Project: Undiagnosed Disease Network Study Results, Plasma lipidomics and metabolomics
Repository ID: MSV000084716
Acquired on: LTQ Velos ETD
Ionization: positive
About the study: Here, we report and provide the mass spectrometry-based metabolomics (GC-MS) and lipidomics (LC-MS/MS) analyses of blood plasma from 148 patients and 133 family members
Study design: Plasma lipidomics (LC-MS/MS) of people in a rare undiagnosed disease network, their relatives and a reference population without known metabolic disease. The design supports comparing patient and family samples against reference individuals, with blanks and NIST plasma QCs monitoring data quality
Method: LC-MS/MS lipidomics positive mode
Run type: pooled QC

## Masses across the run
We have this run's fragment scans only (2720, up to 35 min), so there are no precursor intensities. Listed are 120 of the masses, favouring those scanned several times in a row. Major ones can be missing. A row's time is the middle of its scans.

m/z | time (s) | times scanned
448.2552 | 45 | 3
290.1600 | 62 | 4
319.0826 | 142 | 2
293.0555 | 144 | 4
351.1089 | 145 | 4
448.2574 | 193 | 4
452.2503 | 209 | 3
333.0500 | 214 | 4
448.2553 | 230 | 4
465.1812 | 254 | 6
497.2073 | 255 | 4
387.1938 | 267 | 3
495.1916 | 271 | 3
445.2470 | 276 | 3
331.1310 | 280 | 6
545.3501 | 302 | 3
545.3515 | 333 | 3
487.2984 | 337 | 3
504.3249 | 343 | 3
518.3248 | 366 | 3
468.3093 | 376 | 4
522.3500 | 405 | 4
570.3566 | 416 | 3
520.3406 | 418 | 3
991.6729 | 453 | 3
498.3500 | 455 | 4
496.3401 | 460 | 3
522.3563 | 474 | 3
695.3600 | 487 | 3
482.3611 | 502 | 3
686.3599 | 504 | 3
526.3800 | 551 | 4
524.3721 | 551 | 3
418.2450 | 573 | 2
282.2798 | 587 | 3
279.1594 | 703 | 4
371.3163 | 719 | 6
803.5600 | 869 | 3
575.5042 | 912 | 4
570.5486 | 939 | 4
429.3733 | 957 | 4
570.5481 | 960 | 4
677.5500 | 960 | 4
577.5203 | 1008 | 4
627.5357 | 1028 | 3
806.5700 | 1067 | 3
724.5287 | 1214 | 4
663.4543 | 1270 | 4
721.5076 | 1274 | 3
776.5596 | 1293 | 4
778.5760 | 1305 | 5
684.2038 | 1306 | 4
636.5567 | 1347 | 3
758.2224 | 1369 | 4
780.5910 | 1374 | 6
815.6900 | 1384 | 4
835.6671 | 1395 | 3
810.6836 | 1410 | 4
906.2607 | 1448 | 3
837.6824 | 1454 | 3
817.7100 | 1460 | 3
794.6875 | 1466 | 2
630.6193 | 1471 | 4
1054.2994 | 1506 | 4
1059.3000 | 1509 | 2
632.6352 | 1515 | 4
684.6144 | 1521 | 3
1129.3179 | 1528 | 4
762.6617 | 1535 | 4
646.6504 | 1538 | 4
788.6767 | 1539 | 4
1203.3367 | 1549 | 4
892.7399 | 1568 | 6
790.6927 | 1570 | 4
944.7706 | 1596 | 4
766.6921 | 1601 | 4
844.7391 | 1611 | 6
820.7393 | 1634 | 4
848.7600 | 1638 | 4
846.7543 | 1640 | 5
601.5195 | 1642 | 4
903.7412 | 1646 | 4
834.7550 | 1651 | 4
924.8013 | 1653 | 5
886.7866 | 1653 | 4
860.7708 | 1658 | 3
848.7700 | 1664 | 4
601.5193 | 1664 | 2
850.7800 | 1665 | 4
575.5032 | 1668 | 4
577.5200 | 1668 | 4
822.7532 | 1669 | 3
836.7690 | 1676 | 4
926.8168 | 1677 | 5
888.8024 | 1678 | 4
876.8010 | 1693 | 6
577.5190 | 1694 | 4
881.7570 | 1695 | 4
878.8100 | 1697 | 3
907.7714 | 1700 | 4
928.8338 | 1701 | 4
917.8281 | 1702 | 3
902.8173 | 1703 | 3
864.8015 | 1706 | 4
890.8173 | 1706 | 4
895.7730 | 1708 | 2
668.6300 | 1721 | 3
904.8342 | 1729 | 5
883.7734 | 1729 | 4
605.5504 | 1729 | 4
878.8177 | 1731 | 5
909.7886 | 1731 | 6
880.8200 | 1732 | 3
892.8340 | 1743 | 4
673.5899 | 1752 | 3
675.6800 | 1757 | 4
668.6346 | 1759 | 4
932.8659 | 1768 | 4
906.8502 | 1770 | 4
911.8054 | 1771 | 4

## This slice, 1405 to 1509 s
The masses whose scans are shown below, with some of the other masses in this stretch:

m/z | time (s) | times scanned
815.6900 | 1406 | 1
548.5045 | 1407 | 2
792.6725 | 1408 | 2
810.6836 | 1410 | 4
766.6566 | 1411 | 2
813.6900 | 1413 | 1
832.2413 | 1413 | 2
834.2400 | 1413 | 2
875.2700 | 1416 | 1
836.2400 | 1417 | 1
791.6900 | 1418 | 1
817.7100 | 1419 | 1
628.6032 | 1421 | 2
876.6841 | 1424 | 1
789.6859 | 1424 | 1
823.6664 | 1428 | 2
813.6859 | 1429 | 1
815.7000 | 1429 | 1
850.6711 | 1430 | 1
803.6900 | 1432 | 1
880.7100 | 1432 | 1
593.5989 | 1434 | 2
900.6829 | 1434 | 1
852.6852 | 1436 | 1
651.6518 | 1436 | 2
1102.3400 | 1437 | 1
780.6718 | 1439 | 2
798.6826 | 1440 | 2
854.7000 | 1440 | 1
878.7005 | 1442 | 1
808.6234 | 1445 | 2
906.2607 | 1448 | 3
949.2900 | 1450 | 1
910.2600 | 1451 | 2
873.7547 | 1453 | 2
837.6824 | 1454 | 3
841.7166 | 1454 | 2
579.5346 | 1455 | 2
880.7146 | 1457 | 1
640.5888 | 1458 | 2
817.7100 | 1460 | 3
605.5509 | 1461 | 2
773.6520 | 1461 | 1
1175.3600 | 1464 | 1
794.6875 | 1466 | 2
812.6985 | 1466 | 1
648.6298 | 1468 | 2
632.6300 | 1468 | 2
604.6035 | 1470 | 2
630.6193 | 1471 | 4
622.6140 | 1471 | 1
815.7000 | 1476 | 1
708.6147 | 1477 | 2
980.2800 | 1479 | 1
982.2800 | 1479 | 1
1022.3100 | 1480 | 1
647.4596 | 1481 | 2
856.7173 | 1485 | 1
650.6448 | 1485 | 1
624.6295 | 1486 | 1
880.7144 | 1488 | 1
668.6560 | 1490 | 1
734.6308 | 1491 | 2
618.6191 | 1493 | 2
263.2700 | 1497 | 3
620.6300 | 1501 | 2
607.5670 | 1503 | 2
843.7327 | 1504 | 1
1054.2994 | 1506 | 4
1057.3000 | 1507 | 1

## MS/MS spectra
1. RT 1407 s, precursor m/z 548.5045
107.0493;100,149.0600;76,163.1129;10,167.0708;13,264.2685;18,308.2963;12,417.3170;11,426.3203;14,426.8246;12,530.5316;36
Likely Irganox 1076, CCCCCCCCCCCCCCCCCCOC(=O)CCc1cc(C(C)(C)C)c(O)c(C(C)(C)C)c1 or a close isomer (C35H62O3, [M+NH4]+). Confidence 0.78. Class: Fatty Acyls. A better scan would help confirm this.
Peak assignments:
  107.0493 = C7H7O+
  149.0600 = C9H9O2+
  163.1129 = C11H15O+
  167.0708 = C9H11O3+
  264.2685 = C18H34N+
  308.2963 = C20H38NO+

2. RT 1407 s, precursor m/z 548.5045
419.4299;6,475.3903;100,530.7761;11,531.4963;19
Composition C35H66NO3+; not identified further. A better scan would help confirm this. Some main peaks are unassigned, so the spectrum may be mixed.

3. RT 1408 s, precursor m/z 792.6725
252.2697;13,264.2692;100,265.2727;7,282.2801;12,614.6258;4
Probably HexCer 42:2;O2, C48H91NO8, as [M+H-H2O]+. Confidence 0.82.
Peak assignments:
  252.2697 = C17H34N+
  264.2692 = C18H34N+
  282.2801 = C18H36NO+
  614.6258 = C42H80NO+ (C6H10O6 lost)

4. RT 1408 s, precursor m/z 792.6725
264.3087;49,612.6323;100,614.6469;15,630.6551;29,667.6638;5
Probably HexCer 42:2;O2, C48H91NO8, as [M+H-H2O]+. A better scan would help confirm this. Confidence 0.76.
Peak assignments:
  612.6323 = C39H82NO3+ (C9H8O4 lost)
  630.6551 = C43H84NO+ (C5H6O6 lost)

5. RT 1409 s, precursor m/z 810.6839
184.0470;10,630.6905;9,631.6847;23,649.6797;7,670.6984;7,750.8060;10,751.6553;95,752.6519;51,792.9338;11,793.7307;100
Composition C48H92NO8+; not identified further. A better scan would help confirm this. Some main peaks are unassigned, so the spectrum may be mixed.

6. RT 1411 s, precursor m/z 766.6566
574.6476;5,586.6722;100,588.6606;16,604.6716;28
Composition C46H88NO7+; not identified further. A better scan would help confirm this. Some main peaks are unassigned, so the spectrum may be mixed.

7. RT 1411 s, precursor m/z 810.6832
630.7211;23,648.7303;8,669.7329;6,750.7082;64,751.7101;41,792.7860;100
Composition C48H92NO8+; not identified further. A better scan would help confirm this. Some main peaks are unassigned, so the spectrum may be mixed.

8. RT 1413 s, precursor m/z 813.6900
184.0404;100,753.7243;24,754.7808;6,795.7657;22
Ion C47H94N2O6P+, likely [M+H]+ of C47H93N2O6P; structure open. A better scan would help confirm this. Confidence 0.77.
Peak assignments:
  184.0404 = C11H6NO2+

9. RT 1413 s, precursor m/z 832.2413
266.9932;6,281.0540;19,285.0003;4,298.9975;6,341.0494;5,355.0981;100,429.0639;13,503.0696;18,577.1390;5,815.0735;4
Likely siloxane background ion. A better scan would help confirm this. Confidence 0.93.

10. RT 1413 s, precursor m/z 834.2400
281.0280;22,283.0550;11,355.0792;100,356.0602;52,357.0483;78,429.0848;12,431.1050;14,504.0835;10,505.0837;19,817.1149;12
Likely siloxane background ion. A better scan would help confirm this. Confidence 0.93.

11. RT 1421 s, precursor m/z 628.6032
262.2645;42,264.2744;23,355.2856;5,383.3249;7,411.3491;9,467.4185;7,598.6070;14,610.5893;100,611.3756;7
Composition C42H78NO2+; not identified further. A better scan would help confirm this.

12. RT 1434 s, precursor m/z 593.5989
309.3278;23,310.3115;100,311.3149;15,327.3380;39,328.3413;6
Likely CCCCCCCCCCCCCCCCCC(=O)NCCNC(=O)CCCCCCCCCCCCCCCCC or a close isomer (C38H76N2O2, [M+H]+). Confidence 0.75. Class: Fatty Acyls.
Peak assignments:
  309.3278 = C20H41N2+
  310.3115 = C20H40NO+
  327.3380 = C20H43N2O+

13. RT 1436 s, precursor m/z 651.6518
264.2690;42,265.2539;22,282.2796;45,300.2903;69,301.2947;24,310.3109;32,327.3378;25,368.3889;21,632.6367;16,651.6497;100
Likely inorganic or metal-containing ion. A better scan would help confirm this. Confidence 0.78.

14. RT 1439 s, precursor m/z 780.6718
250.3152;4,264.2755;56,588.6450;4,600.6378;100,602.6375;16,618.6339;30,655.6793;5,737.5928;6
Ion formula probably C47H90NO7+.

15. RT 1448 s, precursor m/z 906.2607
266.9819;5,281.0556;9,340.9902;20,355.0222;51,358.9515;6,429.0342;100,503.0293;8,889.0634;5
Likely siloxane background ion. A better scan would help confirm this. Confidence 0.93.

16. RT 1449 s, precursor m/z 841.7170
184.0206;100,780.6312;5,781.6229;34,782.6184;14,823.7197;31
Ion formula probably C49H98N2O6P+. A better scan would help confirm this. Some main peaks are unassigned, so the spectrum may be mixed.

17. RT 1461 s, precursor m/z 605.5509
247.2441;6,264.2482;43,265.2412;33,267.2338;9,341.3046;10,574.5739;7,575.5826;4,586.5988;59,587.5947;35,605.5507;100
Ion formula probably C39H73O4+. Some main peaks are unassigned, so the spectrum may be mixed.

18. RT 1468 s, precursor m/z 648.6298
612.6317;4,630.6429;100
Likely inorganic or metal-containing ion. Confidence 0.80.

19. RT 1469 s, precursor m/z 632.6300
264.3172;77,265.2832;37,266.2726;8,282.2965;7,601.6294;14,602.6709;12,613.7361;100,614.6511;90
Likely inorganic or metal-containing ion. A better scan would help confirm this. Confidence 0.78.

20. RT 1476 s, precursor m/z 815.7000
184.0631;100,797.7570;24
Composition C47H96N2O6P+; not identified further. A better scan would help confirm this.

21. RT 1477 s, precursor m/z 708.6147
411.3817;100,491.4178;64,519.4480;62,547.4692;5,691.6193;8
Ion formula probably C43H82NO6+. Confidence 0.79. Class: Glycerolipids.

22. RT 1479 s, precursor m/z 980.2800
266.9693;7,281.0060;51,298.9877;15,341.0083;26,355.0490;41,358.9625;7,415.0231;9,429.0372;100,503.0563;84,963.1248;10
Ion C45H51NNaO22+, likely [M+Na]+ of C45H51NO22; structure open. A better scan would help confirm this. Confidence 0.88.
Peak assignments:
  355.0490 = C9H16NaO13+

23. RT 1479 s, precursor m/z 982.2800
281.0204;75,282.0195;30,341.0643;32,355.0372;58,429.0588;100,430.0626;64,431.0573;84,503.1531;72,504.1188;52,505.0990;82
Ion formula probably C43H52NO25+. A better scan would help confirm this. Confidence 0.71.
Peak assignments:
  430.0626 = C16H16NO13+
  503.1531 = C35H21NO3+•
  504.1188 = C16H26NO17+
  505.0990 = C23H21O13+

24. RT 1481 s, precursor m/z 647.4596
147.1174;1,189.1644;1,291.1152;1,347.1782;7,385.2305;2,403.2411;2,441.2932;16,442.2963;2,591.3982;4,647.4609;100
[M+H]+ of C42H63O3P; best candidate, uncertain: Irgafos 168, CC(C)(C)c1ccc(OP(Oc2ccc(C(C)(C)C)cc2C(C)(C)C)Oc2ccc(C(C)(C)C)cc2C(C)(C)C)c(C(C)(C)C)c1. Confidence 0.61. Class: Benzene and substituted derivatives.
Structure candidates for C42H63O3P [M+H]+, most likely first:
  0.61 Irgafos 168, CC(C)(C)c1ccc(OP(Oc2ccc(C(C)(C)C)cc2C(C)(C)C)Oc2ccc(C(C)(C)C)cc2C(C)(C)C)c(C(C)(C)C)c1
  0.07 tris(3,5-ditert-butylphenyl) phosphite, CC(C)(C)c1cc(OP(Oc2cc(C(C)(C)C)cc(C(C)(C)C)c2)Oc2cc(C(C)(C)C)cc(C(C)(C)C)c2)cc(C(C)(C)C)c1
  0.32 other
Peak assignments:
  147.1174 = C11H15+
  189.1644 = C14H21+
  291.1152 = C16H20O3P+
  347.1782 = C20H28O3P+
  403.2411 = C24H36O3P+
  591.3982 = C38H56O3P+ (C4H8 lost)
  647.4609 = C42H64O3P+ precursor

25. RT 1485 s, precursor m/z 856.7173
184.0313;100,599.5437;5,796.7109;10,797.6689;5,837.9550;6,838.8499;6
Probably PC O-42:2, C50H98NO7P, as [M+H]+. A better scan would help confirm this. Confidence 0.75.

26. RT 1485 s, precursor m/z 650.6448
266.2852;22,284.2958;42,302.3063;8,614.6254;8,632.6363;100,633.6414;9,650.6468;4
A weak lead: Cer 42:1;O2, C42H83NO3, [M+H]+. Confidence 0.67.
Peak assignments:
  266.2852 = C18H36N+
  284.2958 = C18H38NO+
  302.3063 = C18H40NO2+
  614.6254 = C42H80NO+ (2 H2O lost)
  632.6363 = C42H82NO2+ (H2O lost)
  650.6468 = C42H84NO3+ precursor

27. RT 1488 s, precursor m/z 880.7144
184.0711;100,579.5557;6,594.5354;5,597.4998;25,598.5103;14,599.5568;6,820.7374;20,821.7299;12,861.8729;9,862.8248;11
Ion formula probably C52H99NO7P+.

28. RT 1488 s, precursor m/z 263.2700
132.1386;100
Ion formula probably C14H35N2O2+. Confidence 0.74.
Peak assignments:
  132.1386 = C7H18NO+ (C7H17NO lost)

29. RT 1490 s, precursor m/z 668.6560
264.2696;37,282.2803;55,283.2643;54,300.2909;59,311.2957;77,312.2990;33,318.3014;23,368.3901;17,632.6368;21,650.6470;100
Probably Cer 42:0;O3, C42H85NO4, as [M+H]+. Confidence 0.75.
Peak assignments:
  264.2696 = C18H34N+
  282.2803 = C18H36NO+
  283.2643 = C18H35O2+
  300.2909 = C18H38NO2+
  311.2957 = C20H39O2+
  318.3014 = C18H40NO3+
  368.3901 = C24H50NO+
  632.6368 = C42H82NO2+ (2 H2O lost)
  650.6470 = C42H84NO3+ (H2O lost)

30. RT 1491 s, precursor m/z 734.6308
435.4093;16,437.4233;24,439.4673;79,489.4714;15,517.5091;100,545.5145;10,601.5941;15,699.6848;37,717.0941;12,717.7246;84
Composition C45H84NO6+; not identified further. A better scan would help confirm this. Some main peaks are unassigned, so the spectrum may be mixed.

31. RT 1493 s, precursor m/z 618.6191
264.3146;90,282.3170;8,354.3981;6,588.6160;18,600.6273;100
Composition C41H80NO2+; not identified further. A better scan would help confirm this. Some main peaks are unassigned, so the spectrum may be mixed.

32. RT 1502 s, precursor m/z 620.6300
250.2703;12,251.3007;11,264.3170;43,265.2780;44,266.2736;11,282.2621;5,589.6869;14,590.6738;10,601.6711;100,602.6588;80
Likely inorganic or metal-containing ion. A better scan would help confirm this. Confidence 0.78.

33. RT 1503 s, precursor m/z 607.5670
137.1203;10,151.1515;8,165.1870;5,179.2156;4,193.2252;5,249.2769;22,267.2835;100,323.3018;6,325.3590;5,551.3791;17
Composition C39H75O4+; not identified further. A better scan would help confirm this.

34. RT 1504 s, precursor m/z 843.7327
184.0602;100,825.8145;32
Ion formula probably C49H100N2O6P+.

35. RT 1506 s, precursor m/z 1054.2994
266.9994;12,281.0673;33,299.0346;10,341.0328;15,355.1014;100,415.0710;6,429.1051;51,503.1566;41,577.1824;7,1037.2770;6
Likely siloxane background ion. A better scan would help confirm this. Confidence 0.93.

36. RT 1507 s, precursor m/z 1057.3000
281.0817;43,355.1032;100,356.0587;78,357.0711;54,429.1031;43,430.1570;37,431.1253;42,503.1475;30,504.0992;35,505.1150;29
Likely siloxane background ion. A better scan would help confirm this. Confidence 0.93.

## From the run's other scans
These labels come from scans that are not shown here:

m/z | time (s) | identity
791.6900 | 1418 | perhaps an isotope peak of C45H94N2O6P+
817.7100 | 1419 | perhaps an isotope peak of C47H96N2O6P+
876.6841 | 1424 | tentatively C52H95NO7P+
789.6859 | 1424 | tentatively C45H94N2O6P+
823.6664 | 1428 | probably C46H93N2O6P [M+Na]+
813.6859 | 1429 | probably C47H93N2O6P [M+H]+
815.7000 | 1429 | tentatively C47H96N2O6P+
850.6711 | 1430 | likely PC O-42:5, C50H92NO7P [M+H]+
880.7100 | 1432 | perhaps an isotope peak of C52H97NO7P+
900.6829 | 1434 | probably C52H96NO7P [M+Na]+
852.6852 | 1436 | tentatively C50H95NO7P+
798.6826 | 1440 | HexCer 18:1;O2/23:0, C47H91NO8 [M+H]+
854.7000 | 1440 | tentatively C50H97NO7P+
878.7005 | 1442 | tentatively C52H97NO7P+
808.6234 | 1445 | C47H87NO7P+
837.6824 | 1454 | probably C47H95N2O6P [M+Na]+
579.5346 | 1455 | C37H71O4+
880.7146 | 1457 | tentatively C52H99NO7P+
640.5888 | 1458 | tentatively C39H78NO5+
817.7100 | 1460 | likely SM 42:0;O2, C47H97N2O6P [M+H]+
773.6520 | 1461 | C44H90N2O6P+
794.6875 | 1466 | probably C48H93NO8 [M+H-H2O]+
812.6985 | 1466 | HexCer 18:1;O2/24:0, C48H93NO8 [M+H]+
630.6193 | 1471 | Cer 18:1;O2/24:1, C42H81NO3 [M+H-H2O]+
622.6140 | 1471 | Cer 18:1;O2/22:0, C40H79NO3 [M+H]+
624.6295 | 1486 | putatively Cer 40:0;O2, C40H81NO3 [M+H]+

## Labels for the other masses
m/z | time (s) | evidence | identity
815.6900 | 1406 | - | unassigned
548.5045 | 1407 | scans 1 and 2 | likely Irganox 1076 or an isomer, C35H62O3 [M+NH4]+, usually a lab contaminant
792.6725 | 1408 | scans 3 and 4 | likely HexCer 42:2;O2, C48H91NO8 [M+H-H2O]+
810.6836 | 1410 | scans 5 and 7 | probably C48H92NO8+ (the spectrum may be mixed)
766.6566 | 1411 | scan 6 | probably C46H88NO7+ (the spectrum may be mixed)
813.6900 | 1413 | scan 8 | probably C47H93N2O6P [M+H]+
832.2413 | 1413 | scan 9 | probably a siloxane background ion
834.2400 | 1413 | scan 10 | probably a siloxane background ion
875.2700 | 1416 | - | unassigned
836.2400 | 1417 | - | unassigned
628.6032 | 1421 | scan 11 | probably C42H78NO2+
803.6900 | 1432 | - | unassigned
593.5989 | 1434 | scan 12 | likely CCCCCCCCCCCCCCCCCC(=O)NCCNC(=O)CCCCCCCCCCCCCCCCC or an isomer, C38H76N2O2 [M+H]+, usually a lab contaminant
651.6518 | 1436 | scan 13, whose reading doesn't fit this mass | unassigned
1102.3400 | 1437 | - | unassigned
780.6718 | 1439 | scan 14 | tentatively C47H90NO7+
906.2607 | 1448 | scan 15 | probably a siloxane background ion
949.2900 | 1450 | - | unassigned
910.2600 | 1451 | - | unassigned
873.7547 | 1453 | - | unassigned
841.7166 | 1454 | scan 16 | tentatively C49H98N2O6P+ (the spectrum may be mixed)
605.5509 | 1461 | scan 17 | tentatively C39H73O4+ (the spectrum may be mixed)
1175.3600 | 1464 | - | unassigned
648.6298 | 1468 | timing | probably [M+H]+ of the molecule that gives 630.6193 (Cer 18:1;O2/24:1)
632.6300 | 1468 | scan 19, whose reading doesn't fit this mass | unassigned
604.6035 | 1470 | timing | probably [M+H-H2O]+ of the molecule that gives 622.6140 (Cer 18:1;O2/22:0)
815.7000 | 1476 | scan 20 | probably C47H96N2O6P+
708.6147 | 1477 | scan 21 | tentatively C43H82NO6+
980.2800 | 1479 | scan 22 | probably C45H51NO22 [M+Na]+
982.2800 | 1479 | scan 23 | tentatively C43H52NO25+
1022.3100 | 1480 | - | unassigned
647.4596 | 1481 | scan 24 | tentatively Irgafos 168, C42H63O3P [M+H]+, usually a lab contaminant
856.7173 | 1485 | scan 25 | likely PC O-42:2, C50H98NO7P [M+H]+
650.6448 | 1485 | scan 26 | tentatively Cer 42:1;O2, C42H83NO3 [M+H]+
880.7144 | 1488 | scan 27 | tentatively C52H99NO7P+
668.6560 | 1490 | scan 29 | likely Cer 42:0;O3, C42H85NO4 [M+H]+
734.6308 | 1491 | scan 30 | probably C45H84NO6+ (the spectrum may be mixed)
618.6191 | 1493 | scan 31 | probably C41H80NO2+ (the spectrum may be mixed)
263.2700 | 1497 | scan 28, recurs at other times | tentatively C14H35N2O2+ (perhaps background, or a peak's tail)
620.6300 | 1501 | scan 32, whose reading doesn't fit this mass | unassigned
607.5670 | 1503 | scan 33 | probably C39H75O4+
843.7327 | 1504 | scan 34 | tentatively C49H100N2O6P+
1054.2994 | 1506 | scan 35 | probably a siloxane background ion
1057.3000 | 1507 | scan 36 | probably a siloxane background ion

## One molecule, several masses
- At 1471 s, 2 masses probably come from one molecule, Cer 18:1;O2/24:1 (C42H81NO3): 630.6193 [M+H-H2O]+ and 648.6298 [M+H]+.
- At 1471 s, 2 masses probably come from one molecule, Cer 18:1;O2/22:0 (C40H79NO3): 622.6140 [M+H]+ and 604.6035 [M+H-H2O]+.